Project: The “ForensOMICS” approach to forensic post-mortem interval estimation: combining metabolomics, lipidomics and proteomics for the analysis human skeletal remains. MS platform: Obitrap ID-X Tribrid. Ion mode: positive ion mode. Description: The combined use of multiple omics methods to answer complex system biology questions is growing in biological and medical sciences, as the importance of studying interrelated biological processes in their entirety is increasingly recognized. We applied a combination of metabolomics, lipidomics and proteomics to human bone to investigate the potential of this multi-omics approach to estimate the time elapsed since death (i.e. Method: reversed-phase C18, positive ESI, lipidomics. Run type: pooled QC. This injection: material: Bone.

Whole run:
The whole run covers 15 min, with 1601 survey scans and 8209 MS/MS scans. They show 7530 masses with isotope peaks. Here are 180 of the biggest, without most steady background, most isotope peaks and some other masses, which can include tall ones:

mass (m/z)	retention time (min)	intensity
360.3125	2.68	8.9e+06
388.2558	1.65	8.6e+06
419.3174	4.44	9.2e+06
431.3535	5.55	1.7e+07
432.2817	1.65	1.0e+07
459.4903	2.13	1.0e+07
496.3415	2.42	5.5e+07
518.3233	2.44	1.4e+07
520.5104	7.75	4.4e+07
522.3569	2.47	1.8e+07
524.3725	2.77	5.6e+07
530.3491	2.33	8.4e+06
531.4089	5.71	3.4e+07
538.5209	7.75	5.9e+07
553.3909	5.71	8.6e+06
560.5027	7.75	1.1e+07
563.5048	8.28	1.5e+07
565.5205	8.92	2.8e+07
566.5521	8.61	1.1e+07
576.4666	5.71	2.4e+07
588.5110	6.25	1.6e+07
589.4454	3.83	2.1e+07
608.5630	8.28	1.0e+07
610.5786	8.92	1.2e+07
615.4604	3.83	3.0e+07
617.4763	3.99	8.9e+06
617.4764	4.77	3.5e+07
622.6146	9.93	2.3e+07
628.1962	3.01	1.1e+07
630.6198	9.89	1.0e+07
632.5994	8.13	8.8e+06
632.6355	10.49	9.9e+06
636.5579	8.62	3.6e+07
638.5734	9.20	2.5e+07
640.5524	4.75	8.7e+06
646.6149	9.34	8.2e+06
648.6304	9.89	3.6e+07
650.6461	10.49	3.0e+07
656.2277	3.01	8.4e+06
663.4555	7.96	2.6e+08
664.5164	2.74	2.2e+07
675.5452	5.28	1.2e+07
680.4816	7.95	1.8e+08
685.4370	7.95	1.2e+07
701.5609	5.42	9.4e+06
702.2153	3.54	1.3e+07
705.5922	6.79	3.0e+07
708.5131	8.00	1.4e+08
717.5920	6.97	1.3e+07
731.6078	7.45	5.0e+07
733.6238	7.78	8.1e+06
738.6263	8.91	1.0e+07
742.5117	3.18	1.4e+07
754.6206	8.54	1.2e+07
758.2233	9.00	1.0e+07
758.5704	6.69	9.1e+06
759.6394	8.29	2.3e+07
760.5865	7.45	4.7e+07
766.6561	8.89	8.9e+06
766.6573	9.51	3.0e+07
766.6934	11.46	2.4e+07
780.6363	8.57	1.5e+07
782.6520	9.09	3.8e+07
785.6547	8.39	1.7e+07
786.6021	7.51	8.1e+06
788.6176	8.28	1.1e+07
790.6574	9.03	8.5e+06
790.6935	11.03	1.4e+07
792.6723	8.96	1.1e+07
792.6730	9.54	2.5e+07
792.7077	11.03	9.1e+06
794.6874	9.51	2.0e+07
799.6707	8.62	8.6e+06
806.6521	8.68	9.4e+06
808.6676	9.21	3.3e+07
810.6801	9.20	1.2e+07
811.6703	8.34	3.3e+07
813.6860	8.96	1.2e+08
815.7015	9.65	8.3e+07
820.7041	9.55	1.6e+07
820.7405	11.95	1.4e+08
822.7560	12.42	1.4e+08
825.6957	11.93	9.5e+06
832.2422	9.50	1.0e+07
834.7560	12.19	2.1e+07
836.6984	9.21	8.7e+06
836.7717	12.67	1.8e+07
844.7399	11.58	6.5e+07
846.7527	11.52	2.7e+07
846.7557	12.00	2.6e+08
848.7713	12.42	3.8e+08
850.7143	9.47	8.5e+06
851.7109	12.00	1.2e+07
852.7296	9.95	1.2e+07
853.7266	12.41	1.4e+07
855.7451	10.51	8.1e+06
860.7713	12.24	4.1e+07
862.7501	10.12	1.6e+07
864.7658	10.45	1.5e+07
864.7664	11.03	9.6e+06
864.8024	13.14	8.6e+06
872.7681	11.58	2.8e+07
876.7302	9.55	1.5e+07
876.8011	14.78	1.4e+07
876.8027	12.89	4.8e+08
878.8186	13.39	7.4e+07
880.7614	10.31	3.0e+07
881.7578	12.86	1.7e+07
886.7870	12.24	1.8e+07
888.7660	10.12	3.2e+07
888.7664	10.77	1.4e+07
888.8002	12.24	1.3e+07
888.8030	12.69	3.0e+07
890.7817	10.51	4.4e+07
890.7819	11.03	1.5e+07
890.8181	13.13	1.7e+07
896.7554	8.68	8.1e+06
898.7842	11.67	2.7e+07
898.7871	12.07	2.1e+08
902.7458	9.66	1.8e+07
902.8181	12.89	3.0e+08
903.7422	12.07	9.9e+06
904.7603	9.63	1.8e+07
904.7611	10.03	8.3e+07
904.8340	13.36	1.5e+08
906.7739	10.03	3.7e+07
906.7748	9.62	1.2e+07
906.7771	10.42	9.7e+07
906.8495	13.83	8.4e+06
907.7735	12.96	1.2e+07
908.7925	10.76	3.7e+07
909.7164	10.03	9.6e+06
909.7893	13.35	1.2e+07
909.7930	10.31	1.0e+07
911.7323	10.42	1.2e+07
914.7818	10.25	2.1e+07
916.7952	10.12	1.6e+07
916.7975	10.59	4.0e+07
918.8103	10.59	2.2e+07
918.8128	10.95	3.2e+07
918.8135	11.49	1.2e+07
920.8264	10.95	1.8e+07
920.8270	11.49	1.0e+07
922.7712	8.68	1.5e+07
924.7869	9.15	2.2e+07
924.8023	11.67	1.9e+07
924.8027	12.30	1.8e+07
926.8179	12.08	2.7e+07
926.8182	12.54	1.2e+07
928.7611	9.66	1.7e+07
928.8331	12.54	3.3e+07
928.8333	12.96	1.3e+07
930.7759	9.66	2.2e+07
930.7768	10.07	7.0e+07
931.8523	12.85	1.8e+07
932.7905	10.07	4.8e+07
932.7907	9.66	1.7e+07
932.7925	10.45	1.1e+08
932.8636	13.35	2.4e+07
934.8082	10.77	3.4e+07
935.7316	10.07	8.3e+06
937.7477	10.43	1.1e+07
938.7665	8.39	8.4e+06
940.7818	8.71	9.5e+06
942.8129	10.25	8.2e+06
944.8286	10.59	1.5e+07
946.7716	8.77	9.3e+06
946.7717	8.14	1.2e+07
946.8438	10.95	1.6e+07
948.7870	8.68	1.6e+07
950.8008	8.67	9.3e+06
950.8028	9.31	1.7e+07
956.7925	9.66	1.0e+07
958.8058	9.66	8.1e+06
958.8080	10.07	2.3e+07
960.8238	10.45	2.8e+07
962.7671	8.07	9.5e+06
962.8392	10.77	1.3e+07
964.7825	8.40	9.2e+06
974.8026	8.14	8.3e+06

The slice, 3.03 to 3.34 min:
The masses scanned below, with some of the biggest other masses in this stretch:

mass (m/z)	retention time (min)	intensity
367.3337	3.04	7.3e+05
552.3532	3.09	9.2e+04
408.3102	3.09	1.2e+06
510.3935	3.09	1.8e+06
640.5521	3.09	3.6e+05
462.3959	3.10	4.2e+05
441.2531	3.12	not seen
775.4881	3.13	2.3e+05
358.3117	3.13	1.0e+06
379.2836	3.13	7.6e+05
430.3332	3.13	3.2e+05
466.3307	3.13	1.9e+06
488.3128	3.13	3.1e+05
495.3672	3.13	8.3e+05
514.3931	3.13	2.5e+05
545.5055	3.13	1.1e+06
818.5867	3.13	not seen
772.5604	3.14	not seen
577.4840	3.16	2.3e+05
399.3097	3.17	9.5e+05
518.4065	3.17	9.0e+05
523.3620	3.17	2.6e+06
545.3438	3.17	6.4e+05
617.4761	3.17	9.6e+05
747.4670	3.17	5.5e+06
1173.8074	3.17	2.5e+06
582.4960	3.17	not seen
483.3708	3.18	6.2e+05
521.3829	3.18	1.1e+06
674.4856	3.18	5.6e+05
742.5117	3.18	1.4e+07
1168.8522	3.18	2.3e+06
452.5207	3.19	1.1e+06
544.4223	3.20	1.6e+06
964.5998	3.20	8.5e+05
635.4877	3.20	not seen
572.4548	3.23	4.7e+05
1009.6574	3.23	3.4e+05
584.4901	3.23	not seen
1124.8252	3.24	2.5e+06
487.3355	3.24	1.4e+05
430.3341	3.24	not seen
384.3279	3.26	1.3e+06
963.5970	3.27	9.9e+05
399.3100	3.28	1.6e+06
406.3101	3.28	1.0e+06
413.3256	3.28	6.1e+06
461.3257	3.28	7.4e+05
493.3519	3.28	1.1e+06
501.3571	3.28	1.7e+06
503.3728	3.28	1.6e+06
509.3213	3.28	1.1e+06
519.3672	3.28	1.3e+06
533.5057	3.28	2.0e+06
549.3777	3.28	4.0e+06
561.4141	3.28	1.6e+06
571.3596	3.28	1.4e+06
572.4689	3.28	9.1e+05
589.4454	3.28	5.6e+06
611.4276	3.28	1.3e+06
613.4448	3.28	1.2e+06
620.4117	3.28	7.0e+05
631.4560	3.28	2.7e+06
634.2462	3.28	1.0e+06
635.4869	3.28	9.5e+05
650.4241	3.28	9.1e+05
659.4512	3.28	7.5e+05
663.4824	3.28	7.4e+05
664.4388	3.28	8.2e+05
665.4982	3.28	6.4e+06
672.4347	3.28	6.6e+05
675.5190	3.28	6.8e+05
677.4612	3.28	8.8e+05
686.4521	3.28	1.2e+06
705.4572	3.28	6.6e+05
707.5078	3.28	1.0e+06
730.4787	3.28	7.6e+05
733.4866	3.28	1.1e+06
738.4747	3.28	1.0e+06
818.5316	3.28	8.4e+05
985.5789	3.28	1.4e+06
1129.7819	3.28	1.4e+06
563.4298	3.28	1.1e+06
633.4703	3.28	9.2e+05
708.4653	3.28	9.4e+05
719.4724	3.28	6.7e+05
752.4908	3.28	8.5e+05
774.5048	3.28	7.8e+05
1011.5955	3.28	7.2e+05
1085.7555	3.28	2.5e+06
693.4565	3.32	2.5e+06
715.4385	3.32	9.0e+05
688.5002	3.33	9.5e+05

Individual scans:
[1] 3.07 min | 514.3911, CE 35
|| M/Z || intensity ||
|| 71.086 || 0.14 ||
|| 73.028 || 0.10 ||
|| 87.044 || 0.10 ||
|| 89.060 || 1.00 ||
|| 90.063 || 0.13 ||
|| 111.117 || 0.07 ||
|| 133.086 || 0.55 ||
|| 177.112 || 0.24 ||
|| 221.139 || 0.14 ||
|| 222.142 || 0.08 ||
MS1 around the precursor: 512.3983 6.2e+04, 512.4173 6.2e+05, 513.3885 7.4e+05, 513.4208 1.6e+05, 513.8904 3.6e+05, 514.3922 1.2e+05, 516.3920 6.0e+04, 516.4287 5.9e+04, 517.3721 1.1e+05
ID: Fragments with one fitting formula: 111.117 C8H15+, 89.060 C4H9O2+, 87.044 C4H7O2+, 73.028 C3H5O2+, 71.086 C5H11+. The spectrum may be mixed.

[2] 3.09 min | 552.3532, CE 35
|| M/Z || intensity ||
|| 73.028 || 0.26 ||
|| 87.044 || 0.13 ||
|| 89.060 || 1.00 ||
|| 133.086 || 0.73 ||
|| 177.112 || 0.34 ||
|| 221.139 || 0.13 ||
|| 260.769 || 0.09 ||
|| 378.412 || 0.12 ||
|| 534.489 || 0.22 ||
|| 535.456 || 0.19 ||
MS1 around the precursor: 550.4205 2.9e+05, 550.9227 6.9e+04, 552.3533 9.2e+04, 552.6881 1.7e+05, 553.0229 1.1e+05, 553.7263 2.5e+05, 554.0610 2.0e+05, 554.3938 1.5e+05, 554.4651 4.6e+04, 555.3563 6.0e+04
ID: Candidate ion formulas, none certain: C30H50NO8+ 0.51. Assuming C30H50NO8+: assigned ions: 87.044 C4H7O2+, 73.028 C3H5O2+. The spectrum may be mixed.

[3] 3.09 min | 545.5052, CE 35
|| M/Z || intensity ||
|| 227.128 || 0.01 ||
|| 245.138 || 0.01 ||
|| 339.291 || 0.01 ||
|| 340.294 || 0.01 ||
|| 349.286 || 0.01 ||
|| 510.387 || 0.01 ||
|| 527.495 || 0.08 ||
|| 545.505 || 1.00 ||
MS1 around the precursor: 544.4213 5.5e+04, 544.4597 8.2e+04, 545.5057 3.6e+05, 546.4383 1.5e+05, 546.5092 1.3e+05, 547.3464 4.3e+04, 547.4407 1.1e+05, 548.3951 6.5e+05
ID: Losses from the precursor: H2O to 527.495. Candidate ion formulas, none certain: C35H65N2O2+ 0.93. Top candidate: [M+H]+ of C35H64N2O2. Assuming C35H65N2O2+: peaks explained: 527.495 C35H63N2O+, 349.286 C21H37N2O2+.

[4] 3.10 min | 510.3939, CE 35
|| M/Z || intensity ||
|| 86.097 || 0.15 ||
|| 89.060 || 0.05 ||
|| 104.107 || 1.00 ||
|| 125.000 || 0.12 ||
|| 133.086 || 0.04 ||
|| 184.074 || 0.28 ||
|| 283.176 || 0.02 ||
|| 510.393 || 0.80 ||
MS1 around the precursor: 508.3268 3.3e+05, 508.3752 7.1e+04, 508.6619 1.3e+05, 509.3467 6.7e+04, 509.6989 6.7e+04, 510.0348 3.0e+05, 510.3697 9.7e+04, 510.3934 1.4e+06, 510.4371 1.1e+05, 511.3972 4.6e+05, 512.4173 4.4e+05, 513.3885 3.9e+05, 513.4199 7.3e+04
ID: Likely the lipid LPC O-18:0 (C26H56NO6P, [M+H]+).
Fragment ions:
- 86.097 C5H12N+
- 104.107 C5H14NO+
- 125.000 C2H6O4P+
- 184.074 C5H15NO4P+
- 510.393 C26H57NO6P+ (precursor)

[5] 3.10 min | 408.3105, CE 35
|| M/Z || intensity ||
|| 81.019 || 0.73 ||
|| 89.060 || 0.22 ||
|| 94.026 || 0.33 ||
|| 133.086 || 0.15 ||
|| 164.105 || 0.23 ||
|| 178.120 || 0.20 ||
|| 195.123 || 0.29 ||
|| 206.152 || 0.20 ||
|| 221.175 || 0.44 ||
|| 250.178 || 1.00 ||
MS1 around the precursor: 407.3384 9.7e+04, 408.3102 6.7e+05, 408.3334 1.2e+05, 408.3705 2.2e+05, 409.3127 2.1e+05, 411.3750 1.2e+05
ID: Fragments with one fitting formula: 89.060 C4H9O2+.

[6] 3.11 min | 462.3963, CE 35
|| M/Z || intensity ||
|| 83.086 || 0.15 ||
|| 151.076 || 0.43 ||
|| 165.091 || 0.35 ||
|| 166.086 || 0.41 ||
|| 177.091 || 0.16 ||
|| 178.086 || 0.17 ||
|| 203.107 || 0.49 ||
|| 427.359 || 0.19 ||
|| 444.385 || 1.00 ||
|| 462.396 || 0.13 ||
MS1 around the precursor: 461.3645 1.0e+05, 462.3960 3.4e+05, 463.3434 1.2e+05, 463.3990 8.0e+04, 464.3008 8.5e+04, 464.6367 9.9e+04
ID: Ion formula probably C29H52NO3+.
Fragment ions:
- 83.086 C6H11+
- 151.076 C9H11O2+
- 165.091 C10H13O2+
- 166.086 C9H12NO2+
- 177.091 C11H13O2+
- 178.086 C10H12NO2+
- 203.107 C13H15O2+
- 427.359 C29H47O2+ (H2O + NH3 lost)
- 444.385 C29H50NO2+ (H2O lost)
- 462.396 C29H52NO3+ (precursor)

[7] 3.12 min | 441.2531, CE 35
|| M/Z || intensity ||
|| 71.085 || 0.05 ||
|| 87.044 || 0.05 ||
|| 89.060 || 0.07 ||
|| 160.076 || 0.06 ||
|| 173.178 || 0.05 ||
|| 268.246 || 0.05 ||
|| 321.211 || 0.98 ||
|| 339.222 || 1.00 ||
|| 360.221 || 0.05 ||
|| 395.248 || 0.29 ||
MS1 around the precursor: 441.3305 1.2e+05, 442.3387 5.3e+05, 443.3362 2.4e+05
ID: Losses from the precursor: CH2O2 to 395.248. Fragments with one fitting formula: 89.060 C4H9O2+, 87.044 C4H7O2+. Candidate ion formulas, none certain: C21H37N4O4S+ 0.10.

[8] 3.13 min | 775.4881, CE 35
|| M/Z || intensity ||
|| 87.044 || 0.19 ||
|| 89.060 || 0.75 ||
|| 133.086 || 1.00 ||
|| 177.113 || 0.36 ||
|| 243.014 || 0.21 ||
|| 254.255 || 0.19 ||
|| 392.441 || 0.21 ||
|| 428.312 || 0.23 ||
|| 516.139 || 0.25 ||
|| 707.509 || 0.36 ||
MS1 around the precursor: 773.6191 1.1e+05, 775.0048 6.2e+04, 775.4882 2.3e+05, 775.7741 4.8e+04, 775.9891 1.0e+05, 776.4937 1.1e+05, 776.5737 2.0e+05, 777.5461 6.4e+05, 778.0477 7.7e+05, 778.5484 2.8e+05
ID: Fragments with one fitting formula: 89.060 C4H9O2+, 87.044 C4H7O2+.

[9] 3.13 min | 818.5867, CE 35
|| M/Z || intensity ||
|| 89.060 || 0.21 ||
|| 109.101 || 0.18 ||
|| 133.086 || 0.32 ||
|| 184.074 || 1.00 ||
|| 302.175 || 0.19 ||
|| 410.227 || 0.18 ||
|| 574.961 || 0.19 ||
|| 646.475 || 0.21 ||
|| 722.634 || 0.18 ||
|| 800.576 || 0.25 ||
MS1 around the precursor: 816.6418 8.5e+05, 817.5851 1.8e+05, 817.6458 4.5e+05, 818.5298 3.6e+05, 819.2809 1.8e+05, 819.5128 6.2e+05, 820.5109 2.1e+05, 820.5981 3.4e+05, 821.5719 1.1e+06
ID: Losses from the precursor: H2O to 800.576. Fragments with one fitting formula: 109.101 C8H13+, 89.060 C4H9O2+.

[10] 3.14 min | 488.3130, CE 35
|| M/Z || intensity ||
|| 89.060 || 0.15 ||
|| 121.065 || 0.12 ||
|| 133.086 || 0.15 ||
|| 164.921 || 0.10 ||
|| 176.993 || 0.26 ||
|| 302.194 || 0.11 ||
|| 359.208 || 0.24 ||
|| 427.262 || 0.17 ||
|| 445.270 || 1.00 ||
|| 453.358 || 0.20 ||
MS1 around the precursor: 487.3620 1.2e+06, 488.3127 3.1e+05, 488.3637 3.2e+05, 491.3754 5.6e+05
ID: A weak lead: LPE O-18:1, C23H48NO6P, [M+Na]+. This scan alone may not settle the call. The spectrum may be mixed.
Fragment ions:
- 121.065 C8H9O+
- 176.993 C3H7NaO5P+
- 445.270 C21H43NaO6P+ (C2H5N lost)

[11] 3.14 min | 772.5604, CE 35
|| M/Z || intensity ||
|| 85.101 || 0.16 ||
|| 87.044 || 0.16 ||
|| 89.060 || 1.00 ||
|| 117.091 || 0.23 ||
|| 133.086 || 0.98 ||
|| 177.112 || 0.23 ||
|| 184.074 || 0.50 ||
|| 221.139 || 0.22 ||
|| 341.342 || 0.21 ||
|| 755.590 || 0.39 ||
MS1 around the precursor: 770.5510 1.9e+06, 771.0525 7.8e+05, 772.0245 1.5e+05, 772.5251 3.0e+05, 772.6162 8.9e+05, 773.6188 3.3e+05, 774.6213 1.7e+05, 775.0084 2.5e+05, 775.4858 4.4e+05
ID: Fragments with one fitting formula: 117.091 C6H13O2+, 89.060 C4H9O2+, 87.044 C4H7O2+, 85.101 C6H13+.

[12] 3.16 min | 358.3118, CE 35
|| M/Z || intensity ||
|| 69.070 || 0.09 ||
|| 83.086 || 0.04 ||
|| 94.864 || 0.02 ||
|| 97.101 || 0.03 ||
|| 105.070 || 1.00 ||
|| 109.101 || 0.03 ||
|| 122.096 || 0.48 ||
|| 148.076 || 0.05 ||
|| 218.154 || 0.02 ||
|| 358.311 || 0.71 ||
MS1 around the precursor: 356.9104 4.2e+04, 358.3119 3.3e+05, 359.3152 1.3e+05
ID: Likely formula C24H39NO ([M+H]+, ion C24H40NO+).
Fragment ions:
- 69.070 C5H9+
- 83.086 C6H11+
- 105.070 C8H9+
- 122.096 C8H12N+
- 148.076 C9H10NO+
- 358.311 C24H40NO+ (precursor)

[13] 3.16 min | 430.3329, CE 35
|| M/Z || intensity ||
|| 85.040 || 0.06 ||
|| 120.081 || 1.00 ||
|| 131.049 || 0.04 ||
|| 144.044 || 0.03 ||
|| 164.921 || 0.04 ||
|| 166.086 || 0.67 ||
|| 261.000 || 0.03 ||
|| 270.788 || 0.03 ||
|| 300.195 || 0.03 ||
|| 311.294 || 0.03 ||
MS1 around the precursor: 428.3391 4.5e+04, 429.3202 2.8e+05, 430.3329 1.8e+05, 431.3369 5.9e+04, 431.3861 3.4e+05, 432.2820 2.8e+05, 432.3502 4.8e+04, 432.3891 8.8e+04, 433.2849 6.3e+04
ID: Candidate ion formulas, none certain: C27H44NO3+ 0.79. Top candidate: [M+H]+ of C27H43NO3. Assuming C27H44NO3+: assigned product ions: 166.086 C9H12NO2+, 120.081 C8H10N+.

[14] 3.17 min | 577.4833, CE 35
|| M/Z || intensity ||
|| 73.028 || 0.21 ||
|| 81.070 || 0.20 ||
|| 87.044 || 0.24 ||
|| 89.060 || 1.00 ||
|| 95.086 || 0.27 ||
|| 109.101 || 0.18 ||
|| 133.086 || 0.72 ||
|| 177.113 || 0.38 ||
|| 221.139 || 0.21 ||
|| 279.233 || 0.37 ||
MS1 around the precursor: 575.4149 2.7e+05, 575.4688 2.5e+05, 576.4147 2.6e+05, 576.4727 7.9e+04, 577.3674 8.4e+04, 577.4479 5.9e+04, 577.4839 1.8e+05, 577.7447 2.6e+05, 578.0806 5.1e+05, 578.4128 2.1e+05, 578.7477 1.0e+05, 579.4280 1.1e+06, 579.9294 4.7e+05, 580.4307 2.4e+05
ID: Fragments with one fitting formula: 109.101 C8H13+, 95.086 C7H11+, 89.060 C4H9O2+, 87.044 C4H7O2+, 81.070 C6H9+, 73.028 C3H5O2+. The spectrum may be mixed.

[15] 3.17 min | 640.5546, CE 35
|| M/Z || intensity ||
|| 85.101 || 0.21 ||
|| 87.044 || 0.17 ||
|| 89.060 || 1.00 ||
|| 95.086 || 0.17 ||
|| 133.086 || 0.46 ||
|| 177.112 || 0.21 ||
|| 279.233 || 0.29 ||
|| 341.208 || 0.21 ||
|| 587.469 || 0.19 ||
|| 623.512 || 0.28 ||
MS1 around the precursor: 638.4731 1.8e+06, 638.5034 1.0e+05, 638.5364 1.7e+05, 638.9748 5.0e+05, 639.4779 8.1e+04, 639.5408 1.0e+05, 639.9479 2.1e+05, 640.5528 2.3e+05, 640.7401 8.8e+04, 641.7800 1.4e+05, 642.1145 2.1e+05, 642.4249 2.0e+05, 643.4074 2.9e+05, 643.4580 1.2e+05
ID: Fragments with one fitting formula: 95.086 C7H11+, 89.060 C4H9O2+, 87.044 C4H7O2+, 85.101 C6H13+. The spectrum may be mixed.

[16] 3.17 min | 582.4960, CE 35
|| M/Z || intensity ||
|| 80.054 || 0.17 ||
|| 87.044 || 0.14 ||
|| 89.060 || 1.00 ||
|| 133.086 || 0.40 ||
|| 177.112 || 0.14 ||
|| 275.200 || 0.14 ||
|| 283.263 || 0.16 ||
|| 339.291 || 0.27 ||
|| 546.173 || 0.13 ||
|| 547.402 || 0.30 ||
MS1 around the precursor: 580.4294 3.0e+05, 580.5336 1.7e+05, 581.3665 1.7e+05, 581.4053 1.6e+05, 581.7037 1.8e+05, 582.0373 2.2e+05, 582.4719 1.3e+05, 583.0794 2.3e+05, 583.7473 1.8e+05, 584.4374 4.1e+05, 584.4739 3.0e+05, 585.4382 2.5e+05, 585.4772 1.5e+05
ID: Likely formula C31H64O8 ([M+NH4]+, ion C31H68NO8+). This scan alone may not settle the call.
Fragment ions:
- 87.044 C4H7O2+
- 275.200 C18H27O2+
- 283.263 C18H35O2+

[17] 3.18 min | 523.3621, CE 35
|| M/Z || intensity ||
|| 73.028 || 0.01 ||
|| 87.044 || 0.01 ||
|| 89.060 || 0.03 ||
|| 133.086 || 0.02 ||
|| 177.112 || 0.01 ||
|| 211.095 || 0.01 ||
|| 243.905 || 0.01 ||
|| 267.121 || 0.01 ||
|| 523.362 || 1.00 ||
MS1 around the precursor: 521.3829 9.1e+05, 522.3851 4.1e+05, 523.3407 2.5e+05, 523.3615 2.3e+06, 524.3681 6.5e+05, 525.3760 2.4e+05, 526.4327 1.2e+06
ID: Ion formula probably C28H52NaO7+.
Fragment ions:
- 73.028 C3H5O2+
- 87.044 C4H7O2+
- 211.095 C9H16NaO4+
- 267.121 C12H20NaO5+
- 523.362 C28H52NaO7+ (precursor)

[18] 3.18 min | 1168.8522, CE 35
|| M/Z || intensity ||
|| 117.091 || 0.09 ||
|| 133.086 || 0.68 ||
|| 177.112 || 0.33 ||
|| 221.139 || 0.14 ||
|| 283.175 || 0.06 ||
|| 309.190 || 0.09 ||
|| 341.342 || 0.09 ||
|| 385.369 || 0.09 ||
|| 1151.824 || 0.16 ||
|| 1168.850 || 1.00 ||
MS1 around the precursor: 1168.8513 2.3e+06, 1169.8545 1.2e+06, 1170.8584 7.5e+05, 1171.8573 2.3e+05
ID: Likely formula C58H118O21 ([M+NH4]+, ion C58H122NO21+).
Ranked candidates for C58H118O21 [M+NH4]+:
- CCCCCCCCCCCCCCCCCCOCCOCCOCCOCCOCCOCCOCCOCCOCCOCCOCCOCCOCCOCCOCCOCCOCCOCCOCCOCCO (0.27)
- not listed (0.73)
Fragment ions:
- 117.091 C6H13O2+
- 221.139 C10H21O5+
- 283.175 C12H27O7+
- 309.190 C14H29O7+
- 341.342 C22H45O2+
- 385.369 C24H49O3+
- 1151.824 C58H119O21+ (NH3 lost)
- 1168.850 C58H122NO21+ (precursor)

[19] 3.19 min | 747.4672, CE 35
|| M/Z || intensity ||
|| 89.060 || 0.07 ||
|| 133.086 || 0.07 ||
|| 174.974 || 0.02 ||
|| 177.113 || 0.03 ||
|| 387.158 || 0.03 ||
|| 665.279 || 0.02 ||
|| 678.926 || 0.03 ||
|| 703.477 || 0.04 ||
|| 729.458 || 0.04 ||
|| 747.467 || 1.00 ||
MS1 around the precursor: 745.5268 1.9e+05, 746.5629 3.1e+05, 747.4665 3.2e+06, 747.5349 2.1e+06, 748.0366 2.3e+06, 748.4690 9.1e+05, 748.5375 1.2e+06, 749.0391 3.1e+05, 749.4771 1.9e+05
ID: Ion formula probably C40H68NaO11+. The spectrum may be mixed.

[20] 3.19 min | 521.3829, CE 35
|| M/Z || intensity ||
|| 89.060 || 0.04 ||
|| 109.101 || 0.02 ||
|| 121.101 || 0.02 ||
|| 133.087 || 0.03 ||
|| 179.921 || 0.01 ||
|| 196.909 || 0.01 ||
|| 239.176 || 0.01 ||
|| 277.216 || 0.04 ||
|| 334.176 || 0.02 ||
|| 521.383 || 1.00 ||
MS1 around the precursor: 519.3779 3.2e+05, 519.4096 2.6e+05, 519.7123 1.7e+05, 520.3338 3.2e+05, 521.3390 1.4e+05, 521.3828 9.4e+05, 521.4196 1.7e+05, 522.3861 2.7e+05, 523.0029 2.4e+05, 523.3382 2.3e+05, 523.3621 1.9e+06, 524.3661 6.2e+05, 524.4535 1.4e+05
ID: Ion formula probably C29H54NaO6+. Another ion of the same compound would help confirm this.
Fragment ions:
- 109.101 C8H13+
- 121.101 C9H13+
- 277.216 C18H29O2+
- 521.383 C29H54NaO6+ (precursor)

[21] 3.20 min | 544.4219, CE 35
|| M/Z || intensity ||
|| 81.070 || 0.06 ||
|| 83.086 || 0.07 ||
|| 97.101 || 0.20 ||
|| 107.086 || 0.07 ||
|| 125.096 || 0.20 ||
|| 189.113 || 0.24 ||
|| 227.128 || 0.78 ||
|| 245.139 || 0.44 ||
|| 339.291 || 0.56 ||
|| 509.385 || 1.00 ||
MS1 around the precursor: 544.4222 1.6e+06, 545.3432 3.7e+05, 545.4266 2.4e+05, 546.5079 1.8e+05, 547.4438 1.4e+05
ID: Composition C30H58NO7+; not identified further.
Fragment ions:
- 81.070 C6H9+
- 83.086 C6H11+
- 97.101 C7H13+
- 107.086 C8H11+
- 125.096 C8H13O+
- 189.113 C9H17O4+
- 227.128 C12H19O4+
- 245.139 C12H21O5+
- 339.291 C21H39O3+
- 509.385 C30H53O6+ (H2O + NH3 lost)

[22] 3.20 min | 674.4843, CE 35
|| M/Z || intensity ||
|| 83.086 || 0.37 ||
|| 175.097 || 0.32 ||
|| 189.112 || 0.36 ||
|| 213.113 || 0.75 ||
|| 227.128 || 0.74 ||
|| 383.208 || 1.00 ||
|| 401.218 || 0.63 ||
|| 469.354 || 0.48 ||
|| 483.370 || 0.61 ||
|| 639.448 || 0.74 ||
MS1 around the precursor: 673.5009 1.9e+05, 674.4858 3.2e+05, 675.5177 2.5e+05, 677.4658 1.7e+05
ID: Composition C36H68NO10+; not identified further.
Fragment ions:
- 83.086 C6H11+
- 175.097 C8H15O4+
- 189.112 C9H17O4+
- 213.113 C11H17O4+
- 227.128 C12H19O4+
- 401.218 C20H33O8+
- 469.354 C27H49O6+
- 483.370 C28H51O6+ (C8H17NO4 lost)
- 639.448 C36H63O9+ (H2O + NH3 lost)

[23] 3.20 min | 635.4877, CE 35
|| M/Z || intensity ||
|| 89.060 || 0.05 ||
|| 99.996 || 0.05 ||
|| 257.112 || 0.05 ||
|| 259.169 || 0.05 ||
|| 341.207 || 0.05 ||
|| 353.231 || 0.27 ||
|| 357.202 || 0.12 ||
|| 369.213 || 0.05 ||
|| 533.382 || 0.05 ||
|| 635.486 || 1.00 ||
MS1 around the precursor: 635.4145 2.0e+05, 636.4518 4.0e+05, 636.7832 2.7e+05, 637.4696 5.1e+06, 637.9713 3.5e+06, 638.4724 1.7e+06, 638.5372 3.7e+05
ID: Ion formula probably C36H68NaO7+. This scan alone may not settle the call.

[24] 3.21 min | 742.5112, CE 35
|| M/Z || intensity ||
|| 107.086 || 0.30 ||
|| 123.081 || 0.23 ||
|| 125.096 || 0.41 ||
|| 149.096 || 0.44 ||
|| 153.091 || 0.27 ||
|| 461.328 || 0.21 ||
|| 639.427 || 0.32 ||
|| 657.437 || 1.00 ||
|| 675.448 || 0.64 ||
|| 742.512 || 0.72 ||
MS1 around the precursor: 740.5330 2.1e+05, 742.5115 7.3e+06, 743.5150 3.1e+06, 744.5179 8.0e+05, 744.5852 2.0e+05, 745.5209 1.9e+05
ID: [M+NH4]+ of C40H68O11; best candidate, uncertain: Nigericin, COC1CC(CC2CCC(C)C(C(C)C(=O)O)O2)OC2(OC(C)(C3CCC(C)(C4OC(C5OC(O)(CO)C(C)CC5C)CC4C)O3)CC2C)C1C. This scan alone may not settle the call.
Ranked candidates for C40H68O11 [M+NH4]+:
- Nigericin, COC1CC(CC2CCC(C)C(C(C)C(=O)O)O2)OC2(OC(C)(C3CCC(C)(C4OC(C5OC(O)(CO)C(C)CC5C)CC4C)O3)CC2C)C1C (0.53)
- Abierixin, COC1CC(CC(O)CCC(C)C=C(C)C(=O)O)OC2(OC(C)(C3CCC(C)(C4OC(C5OC(O)(CO)C(C)CC5C)CC4C)O3)CC2C)C1C (0.14)
- CC1CC(C)C(O)(CO)OC1C1CC(C)C(C2(C)CCC(C3(C)CC(C)C4(OC(CC5CCC(C)C(C(C)C(=O)O)O5)CC(CO)C4C)O3)O2)O1 (0.03)
- not listed (0.30)
Fragment ions:
- 107.086 C8H11+
- 123.081 C8H11O+
- 125.096 C8H13O+
- 149.096 C10H13O+
- 153.091 C9H13O2+
- 461.328 C28H45O5+
- 639.427 C39H59O7+
- 657.437 C39H61O8+
- 675.448 C39H63O9+
- 742.512 C40H72NO11+ (precursor)

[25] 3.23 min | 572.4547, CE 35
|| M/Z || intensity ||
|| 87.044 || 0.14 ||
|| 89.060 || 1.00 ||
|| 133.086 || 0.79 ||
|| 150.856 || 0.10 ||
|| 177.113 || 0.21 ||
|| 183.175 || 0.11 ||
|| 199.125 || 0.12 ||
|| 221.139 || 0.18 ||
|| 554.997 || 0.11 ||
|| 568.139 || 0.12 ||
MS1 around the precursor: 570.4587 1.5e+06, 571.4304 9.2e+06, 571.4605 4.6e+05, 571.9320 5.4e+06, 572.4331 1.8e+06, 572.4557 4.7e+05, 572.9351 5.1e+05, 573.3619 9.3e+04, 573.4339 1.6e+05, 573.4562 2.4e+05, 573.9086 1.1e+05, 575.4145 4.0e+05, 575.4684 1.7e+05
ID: Fragments with one fitting formula: 89.060 C4H9O2+, 87.044 C4H7O2+. Candidate ion formulas, none certain: C32H62NO7+ 0.41. The spectrum may be mixed.

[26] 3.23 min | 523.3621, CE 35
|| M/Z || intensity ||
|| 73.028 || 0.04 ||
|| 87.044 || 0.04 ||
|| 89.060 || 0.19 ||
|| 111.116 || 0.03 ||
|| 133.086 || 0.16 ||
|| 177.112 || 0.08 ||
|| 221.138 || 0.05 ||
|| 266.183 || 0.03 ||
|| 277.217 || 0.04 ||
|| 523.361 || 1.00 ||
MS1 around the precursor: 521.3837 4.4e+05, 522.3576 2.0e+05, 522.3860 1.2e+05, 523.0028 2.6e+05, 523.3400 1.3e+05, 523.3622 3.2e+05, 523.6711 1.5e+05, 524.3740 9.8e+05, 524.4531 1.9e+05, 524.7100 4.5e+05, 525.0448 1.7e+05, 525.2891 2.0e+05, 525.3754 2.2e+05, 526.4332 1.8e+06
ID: Ion formula probably C28H52NaO7+. The spectrum may be mixed.
Fragment ions:
- 73.028 C3H5O2+
- 87.044 C4H7O2+
- 111.116 C8H15+
- 277.217 C18H29O2+
- 523.361 C28H52NaO7+ (precursor)

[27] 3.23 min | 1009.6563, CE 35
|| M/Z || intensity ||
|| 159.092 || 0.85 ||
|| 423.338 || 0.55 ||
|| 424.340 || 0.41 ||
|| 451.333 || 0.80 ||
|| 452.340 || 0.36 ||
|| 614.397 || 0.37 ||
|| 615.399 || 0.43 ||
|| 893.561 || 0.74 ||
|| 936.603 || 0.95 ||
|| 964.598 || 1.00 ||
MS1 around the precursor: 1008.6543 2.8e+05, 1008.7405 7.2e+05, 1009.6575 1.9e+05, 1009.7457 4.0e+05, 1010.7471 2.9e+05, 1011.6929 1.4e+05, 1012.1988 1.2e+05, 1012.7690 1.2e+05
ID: Losses from the precursor: C2H7N to 964.598. Fragments with one fitting formula: 159.092 C10H11N2+. The spectrum may be mixed.

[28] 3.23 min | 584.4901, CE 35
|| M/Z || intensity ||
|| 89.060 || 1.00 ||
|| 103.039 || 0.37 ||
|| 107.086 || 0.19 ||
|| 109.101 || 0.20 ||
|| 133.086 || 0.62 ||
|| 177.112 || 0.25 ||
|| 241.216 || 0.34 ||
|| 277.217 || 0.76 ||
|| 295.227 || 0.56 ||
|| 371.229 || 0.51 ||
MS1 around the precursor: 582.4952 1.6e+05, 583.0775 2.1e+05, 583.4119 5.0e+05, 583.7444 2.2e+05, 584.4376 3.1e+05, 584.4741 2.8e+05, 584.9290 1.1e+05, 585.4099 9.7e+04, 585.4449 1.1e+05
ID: Ion formula probably C34H66NO6+.
Fragment ions:
- 103.039 C4H7O3+
- 107.086 C8H11+
- 109.101 C8H13+
- 241.216 C15H29O2+
- 277.217 C18H29O2+
- 295.227 C18H31O3+

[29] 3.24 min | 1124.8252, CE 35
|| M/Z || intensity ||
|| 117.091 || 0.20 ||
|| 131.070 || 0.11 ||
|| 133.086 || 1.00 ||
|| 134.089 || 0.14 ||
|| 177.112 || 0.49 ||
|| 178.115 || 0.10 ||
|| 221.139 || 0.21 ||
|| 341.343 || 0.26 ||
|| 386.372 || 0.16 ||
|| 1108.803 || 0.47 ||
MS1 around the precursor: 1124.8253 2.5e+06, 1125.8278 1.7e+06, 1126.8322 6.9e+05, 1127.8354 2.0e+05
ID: [M+NH4]+ of C56H114O20; a weak lead is CCCCCCCCCCCCCCCCCCOCCOCCOCCOCCOCCOCCOCCOCCOCCOCCOCCOCCOCCOCCOCCOCCOCCOCCOCCO or something close to it.
Ranked candidates for C56H114O20 [M+NH4]+:
- CCCCCCCCCCCCCCCCCCOCCOCCOCCOCCOCCOCCOCCOCCOCCOCCOCCOCCOCCOCCOCCOCCOCCOCCOCCO (0.46)
- not listed (0.54)
Fragment ions:
- 117.091 C6H13O2+
- 131.070 C6H11O3+
- 221.139 C10H21O5+
- 341.343 C22H45O2+

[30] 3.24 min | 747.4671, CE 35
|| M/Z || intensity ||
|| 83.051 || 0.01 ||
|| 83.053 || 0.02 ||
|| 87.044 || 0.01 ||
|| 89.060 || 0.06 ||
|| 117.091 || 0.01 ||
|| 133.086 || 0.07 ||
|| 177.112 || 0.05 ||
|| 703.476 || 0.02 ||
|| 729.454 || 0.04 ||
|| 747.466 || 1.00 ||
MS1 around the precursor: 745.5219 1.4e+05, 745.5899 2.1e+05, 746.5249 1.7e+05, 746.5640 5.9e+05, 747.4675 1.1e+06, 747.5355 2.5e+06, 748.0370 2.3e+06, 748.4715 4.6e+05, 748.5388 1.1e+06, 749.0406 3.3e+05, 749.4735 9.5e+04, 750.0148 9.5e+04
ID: Appears at about the same time as scan 24, and together they fit one molecule, C40H68O11, as [M+NH4]+ there and [M+Na]+ here. [M+Na]+ of C40H68O11; a weak lead is Nigericin, COC1CC(CC2CCC(C)C(C(C)C(=O)O)O2)OC2(OC(C)(C3CCC(C)(C4OC(C5OC(O)(CO)C(C)CC5C)CC4C)O3)CC2C)C1C or something close to it. The spectrum may be mixed.
Ranked candidates for C40H68O11 [M+Na]+:
- Nigericin, COC1CC(CC2CCC(C)C(C(C)C(=O)O)O2)OC2(OC(C)(C3CCC(C)(C4OC(C5OC(O)(CO)C(C)CC5C)CC4C)O3)CC2C)C1C (0.25)
- COC1CC(CC(O)CCC(C)=CC(C)C(=O)O)OC2(OC(C)(C3CCC(C)(C4OC(C5OC(O)(CO)C(C)CC5C)CC4C)O3)CC2C)C1C (0.13)
- CC1CC(C)C(O)(CO)OC1C1CC(C)C(C2(C)CCC(C3(C)CC(C)C4(OC(CC5CCC(C)C(C(C)C(=O)O)O5)CC(CO)C4C)O3)O2)O1 (0.08)
- not listed (0.54)
Fragment ions:
- 87.044 C4H7O2+
- 117.091 C6H13O2+
- 703.476 C39H68NaO9+ (CO2 lost)
- 729.454 C40H66NaO10+ (H2O lost)
- 747.466 C40H68NaO11+ (precursor)

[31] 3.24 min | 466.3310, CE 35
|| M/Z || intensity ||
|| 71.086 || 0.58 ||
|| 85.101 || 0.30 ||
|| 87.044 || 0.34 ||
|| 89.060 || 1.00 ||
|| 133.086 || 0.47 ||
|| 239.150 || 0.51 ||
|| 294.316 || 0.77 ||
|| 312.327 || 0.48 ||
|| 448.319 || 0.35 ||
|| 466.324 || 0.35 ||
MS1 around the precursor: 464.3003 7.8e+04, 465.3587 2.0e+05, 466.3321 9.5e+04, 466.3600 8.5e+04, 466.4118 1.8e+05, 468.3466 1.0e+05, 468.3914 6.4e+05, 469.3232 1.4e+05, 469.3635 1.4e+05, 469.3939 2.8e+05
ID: Comes out with scan 10, and the two masses fit one molecule, C23H48NO6P, as [M+Na]+ there and [M+H]+ here. Likely the lipid LPE O-18:1 (C23H48NO6P, [M+H]+). This scan alone may not settle the call. The spectrum may be mixed.
Fragment ions:
- 71.086 C5H11+
- 85.101 C6H13+
- 87.044 C4H7O2+
- 294.316 C20H40N+ (C3H9O6P lost)
- 312.327 C20H42NO+ (C3H7O5P lost)
- 448.319 C23H47NO5P+ (H2O lost)
- 466.324 C23H49NO6P+ (precursor)

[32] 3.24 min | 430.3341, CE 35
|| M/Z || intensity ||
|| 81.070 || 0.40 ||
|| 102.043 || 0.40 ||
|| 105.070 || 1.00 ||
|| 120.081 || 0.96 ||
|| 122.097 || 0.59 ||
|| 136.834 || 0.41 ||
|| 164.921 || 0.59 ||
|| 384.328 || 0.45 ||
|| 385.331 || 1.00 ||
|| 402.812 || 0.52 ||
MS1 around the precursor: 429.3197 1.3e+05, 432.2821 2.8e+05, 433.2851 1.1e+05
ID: Ion formula probably C27H44NO3+. This scan alone may not settle the call.
Fragment ions:
- 81.070 C6H9+
- 105.070 C8H9+
- 120.081 C8H10N+
- 122.097 C8H12N+
- 384.328 C26H42NO+ (CH2O2 lost)

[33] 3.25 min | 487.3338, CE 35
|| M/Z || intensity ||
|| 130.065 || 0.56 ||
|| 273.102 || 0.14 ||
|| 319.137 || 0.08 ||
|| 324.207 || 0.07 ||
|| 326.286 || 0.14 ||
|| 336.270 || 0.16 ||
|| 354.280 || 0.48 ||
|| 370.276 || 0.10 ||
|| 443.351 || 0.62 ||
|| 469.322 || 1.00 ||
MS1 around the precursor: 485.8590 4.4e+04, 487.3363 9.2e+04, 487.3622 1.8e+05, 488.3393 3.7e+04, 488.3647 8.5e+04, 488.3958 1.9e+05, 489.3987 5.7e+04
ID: Losses from the precursor: H2O to 469.322. Fragments with one fitting formula: 130.065 C9H8N+. The spectrum may be mixed.

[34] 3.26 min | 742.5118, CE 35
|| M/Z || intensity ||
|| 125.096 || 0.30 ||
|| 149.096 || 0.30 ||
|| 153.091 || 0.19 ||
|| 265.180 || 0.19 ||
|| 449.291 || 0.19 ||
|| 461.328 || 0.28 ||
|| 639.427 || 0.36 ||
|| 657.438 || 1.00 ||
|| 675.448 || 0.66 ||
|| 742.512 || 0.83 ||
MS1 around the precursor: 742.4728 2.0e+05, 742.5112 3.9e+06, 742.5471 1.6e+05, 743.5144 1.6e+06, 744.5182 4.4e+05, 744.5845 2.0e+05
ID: [M+NH4]+ of C40H68O11; best candidate, uncertain: Nigericin, COC1CC(CC2CCC(C)C(C(C)C(=O)O)O2)OC2(OC(C)(C3CCC(C)(C4OC(C5OC(O)(CO)C(C)CC5C)CC4C)O3)CC2C)C1C.
Ranked candidates for C40H68O11 [M+NH4]+:
- Nigericin, COC1CC(CC2CCC(C)C(C(C)C(=O)O)O2)OC2(OC(C)(C3CCC(C)(C4OC(C5OC(O)(CO)C(C)CC5C)CC4C)O3)CC2C)C1C (0.52)
- Abierixin, COC1CC(CC(O)CCC(C)C=C(C)C(=O)O)OC2(OC(C)(C3CCC(C)(C4OC(C5OC(O)(CO)C(C)CC5C)CC4C)O3)CC2C)C1C (0.14)
- not listed (0.34)
Fragment ions:
- 125.096 C8H13O+
- 149.096 C10H13O+
- 153.091 C9H13O2+
- 265.180 C16H25O3+
- 449.291 C26H41O6+
- 461.328 C28H45O5+
- 639.427 C39H59O7+
- 657.438 C39H61O8+
- 675.448 C39H63O9+
- 742.512 C40H72NO11+ (precursor)

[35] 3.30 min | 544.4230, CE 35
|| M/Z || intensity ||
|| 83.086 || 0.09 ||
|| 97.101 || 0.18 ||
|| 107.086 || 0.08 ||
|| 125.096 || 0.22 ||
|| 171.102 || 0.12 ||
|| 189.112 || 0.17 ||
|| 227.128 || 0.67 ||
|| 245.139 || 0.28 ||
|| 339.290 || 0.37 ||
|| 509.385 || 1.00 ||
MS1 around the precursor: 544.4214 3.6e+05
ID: Ion formula probably C30H58NO7+.
Fragment ions:
- 83.086 C6H11+
- 97.101 C7H13+
- 107.086 C8H11+
- 125.096 C8H13O+
- 171.102 C9H15O3+
- 189.112 C9H17O4+
- 227.128 C12H19O4+
- 245.139 C12H21O5+
- 339.290 C21H39O3+
- 509.385 C30H53O6+ (H2O + NH3 lost)

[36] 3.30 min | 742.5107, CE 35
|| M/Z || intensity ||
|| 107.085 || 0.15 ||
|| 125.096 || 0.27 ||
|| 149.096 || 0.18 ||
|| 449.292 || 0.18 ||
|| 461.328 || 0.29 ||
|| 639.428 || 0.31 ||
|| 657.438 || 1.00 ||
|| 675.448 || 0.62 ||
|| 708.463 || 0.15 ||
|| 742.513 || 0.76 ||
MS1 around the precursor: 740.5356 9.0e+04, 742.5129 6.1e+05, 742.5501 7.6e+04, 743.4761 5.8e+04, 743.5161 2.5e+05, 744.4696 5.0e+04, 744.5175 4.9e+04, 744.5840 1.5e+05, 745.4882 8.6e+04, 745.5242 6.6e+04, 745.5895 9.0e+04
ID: [M+NH4]+ of C40H68O11; best candidate, uncertain: Nigericin, COC1CC(CC2CCC(C)C(C(C)C(=O)O)O2)OC2(OC(C)(C3CCC(C)(C4OC(C5OC(O)(CO)C(C)CC5C)CC4C)O3)CC2C)C1C.
Ranked candidates for C40H68O11 [M+NH4]+:
- Nigericin, COC1CC(CC2CCC(C)C(C(C)C(=O)O)O2)OC2(OC(C)(C3CCC(C)(C4OC(C5OC(O)(CO)C(C)CC5C)CC4C)O3)CC2C)C1C (0.51)
- Abierixin, COC1CC(CC(O)CCC(C)C=C(C)C(=O)O)OC2(OC(C)(C3CCC(C)(C4OC(C5OC(O)(CO)C(C)CC5C)CC4C)O3)CC2C)C1C (0.14)
- not listed (0.35)
Fragment ions:
- 107.085 C8H11+
- 125.096 C8H13O+
- 149.096 C10H13O+
- 449.292 C26H41O6+
- 461.328 C28H45O5+
- 639.428 C39H59O7+
- 657.438 C39H61O8+
- 675.448 C39H63O9+
- 742.513 C40H72NO11+ (precursor)

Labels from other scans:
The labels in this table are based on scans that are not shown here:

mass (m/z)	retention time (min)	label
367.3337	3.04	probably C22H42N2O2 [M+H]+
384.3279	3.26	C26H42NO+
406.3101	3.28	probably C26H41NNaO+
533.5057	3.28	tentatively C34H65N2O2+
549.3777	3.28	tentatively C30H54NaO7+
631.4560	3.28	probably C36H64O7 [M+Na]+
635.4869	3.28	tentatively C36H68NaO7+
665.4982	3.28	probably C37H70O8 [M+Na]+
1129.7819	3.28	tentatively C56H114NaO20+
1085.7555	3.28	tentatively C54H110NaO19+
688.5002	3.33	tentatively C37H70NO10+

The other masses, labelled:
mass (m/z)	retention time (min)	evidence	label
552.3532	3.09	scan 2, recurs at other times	unknown (perhaps background, or a peak's tail)
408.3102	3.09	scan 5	unknown
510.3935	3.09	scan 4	likely LPC O-18:0, C26H56NO6P [M+H]+
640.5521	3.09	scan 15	unknown
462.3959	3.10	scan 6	tentatively C29H52NO3+
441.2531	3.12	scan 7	unknown
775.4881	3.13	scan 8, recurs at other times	unknown (perhaps background, or a peak's tail)
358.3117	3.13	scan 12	probably C24H39NO [M+H]+
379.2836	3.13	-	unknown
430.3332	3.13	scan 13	unknown
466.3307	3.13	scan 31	likely LPE O-18:1, C23H48NO6P [M+H]+ (the spectrum may be mixed)
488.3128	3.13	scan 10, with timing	probably [M+Na]+ of the molecule that gives 466.3307 (likely LPE O-18:1)
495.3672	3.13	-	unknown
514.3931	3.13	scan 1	unknown
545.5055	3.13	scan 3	unknown
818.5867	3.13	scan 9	unknown
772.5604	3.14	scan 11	unknown
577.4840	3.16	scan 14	unknown
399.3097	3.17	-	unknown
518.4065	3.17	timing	probably [M+NH4]+ of the molecule that gives 523.3620 (tentatively C28H52O7)
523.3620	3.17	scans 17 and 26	tentatively C28H52NaO7+, which with 518.4065 and 545.3438 fits [M+Na]+ of C28H52O7
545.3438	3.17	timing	probably [M+2Na-H]+ of the molecule that gives 523.3620 (tentatively C28H52O7)
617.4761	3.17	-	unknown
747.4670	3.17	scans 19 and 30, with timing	probably [M+Na]+ of the molecule that gives 742.5117 (tentatively Nigericin)
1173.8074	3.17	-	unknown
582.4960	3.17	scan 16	probably C31H64O8 [M+NH4]+ (not in the survey scan, so doubtful)
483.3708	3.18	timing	probably an in-source fragment of the molecule that gives 674.4856 (C36H68NO10+)
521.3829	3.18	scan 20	tentatively C29H54NaO6+
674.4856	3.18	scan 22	C36H68NO10+
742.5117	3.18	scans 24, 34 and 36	tentatively Nigericin, C40H68O11 [M+NH4]+
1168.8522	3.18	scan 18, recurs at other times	probably C58H118O21 [M+NH4]+ (perhaps background, or a peak's tail)
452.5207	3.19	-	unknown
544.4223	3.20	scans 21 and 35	C30H58NO7+
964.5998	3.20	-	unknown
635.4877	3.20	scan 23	tentatively C36H68NaO7+ (not in the survey scan, so doubtful)
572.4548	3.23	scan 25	unknown
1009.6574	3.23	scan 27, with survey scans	probably an isotope peak of 1008.6542
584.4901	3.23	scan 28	tentatively C34H66NO6+ (not in the survey scan, so doubtful)
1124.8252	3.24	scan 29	tentatively CCCCCCCCCCCCCCCCCCOCCOCCOCCOCCOCCOCCOCCOCCOCCOCCOCCOCCOCCOCCOCCOCCOCCOCCOCCO or an isomer, C56H114O20 [M+NH4]+, usually a lab contaminant
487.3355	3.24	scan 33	unknown
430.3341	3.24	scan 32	tentatively C27H44NO3+ (not in the survey scan, so doubtful)
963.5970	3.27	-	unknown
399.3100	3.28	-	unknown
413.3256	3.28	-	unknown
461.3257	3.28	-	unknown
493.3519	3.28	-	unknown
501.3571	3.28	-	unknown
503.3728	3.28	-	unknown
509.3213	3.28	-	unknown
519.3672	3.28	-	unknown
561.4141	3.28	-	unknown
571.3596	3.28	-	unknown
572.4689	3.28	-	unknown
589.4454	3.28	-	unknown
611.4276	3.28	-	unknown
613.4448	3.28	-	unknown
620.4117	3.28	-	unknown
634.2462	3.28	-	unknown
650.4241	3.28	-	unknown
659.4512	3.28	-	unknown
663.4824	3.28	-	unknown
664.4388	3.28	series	likely a PEG-type polymer or detergent, in a series with steps of C2H4O
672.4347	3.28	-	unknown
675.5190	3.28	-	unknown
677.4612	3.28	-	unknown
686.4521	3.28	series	likely a PEG-type polymer or detergent, in a series with steps of C2H4O
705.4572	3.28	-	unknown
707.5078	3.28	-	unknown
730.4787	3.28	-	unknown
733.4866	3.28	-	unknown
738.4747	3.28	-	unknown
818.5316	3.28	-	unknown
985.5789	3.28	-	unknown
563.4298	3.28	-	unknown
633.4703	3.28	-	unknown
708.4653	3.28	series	likely a PEG-type polymer or detergent, in a series with steps of C2H4O
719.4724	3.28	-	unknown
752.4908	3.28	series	likely a PEG-type polymer or detergent, in a series with steps of C2H4O
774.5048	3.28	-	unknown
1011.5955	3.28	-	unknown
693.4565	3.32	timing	probably [M+Na]+ of the molecule that gives 688.5002 (tentatively C37H66O10)
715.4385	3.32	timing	probably [M+2Na-H]+ of the molecule that gives 688.5002 (tentatively C37H66O10)

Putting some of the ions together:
- At 3.13 min, 2 masses probably come from one molecule, likely LPE O-18:1 (C23H48NO6P): 466.3307 [M+H]+ and 488.3128 [M+Na]+.
- At 3.17 min, 3 masses probably come from one molecule, C28H52O7: 523.3620 [M+Na]+, 518.4065 [M+NH4]+ and 545.3438 [M+2Na-H]+.
- At 3.18 min, 2 masses probably come from one molecule, tentatively Nigericin (C40H68O11): 742.5117 [M+NH4]+ and 747.4670 [M+Na]+.
- At 3.33 min, 3 masses probably come from one molecule, C37H66O10: 688.5002 [M+NH4]+, 693.4565 [M+Na]+ and 715.4385 [M+2Na-H]+.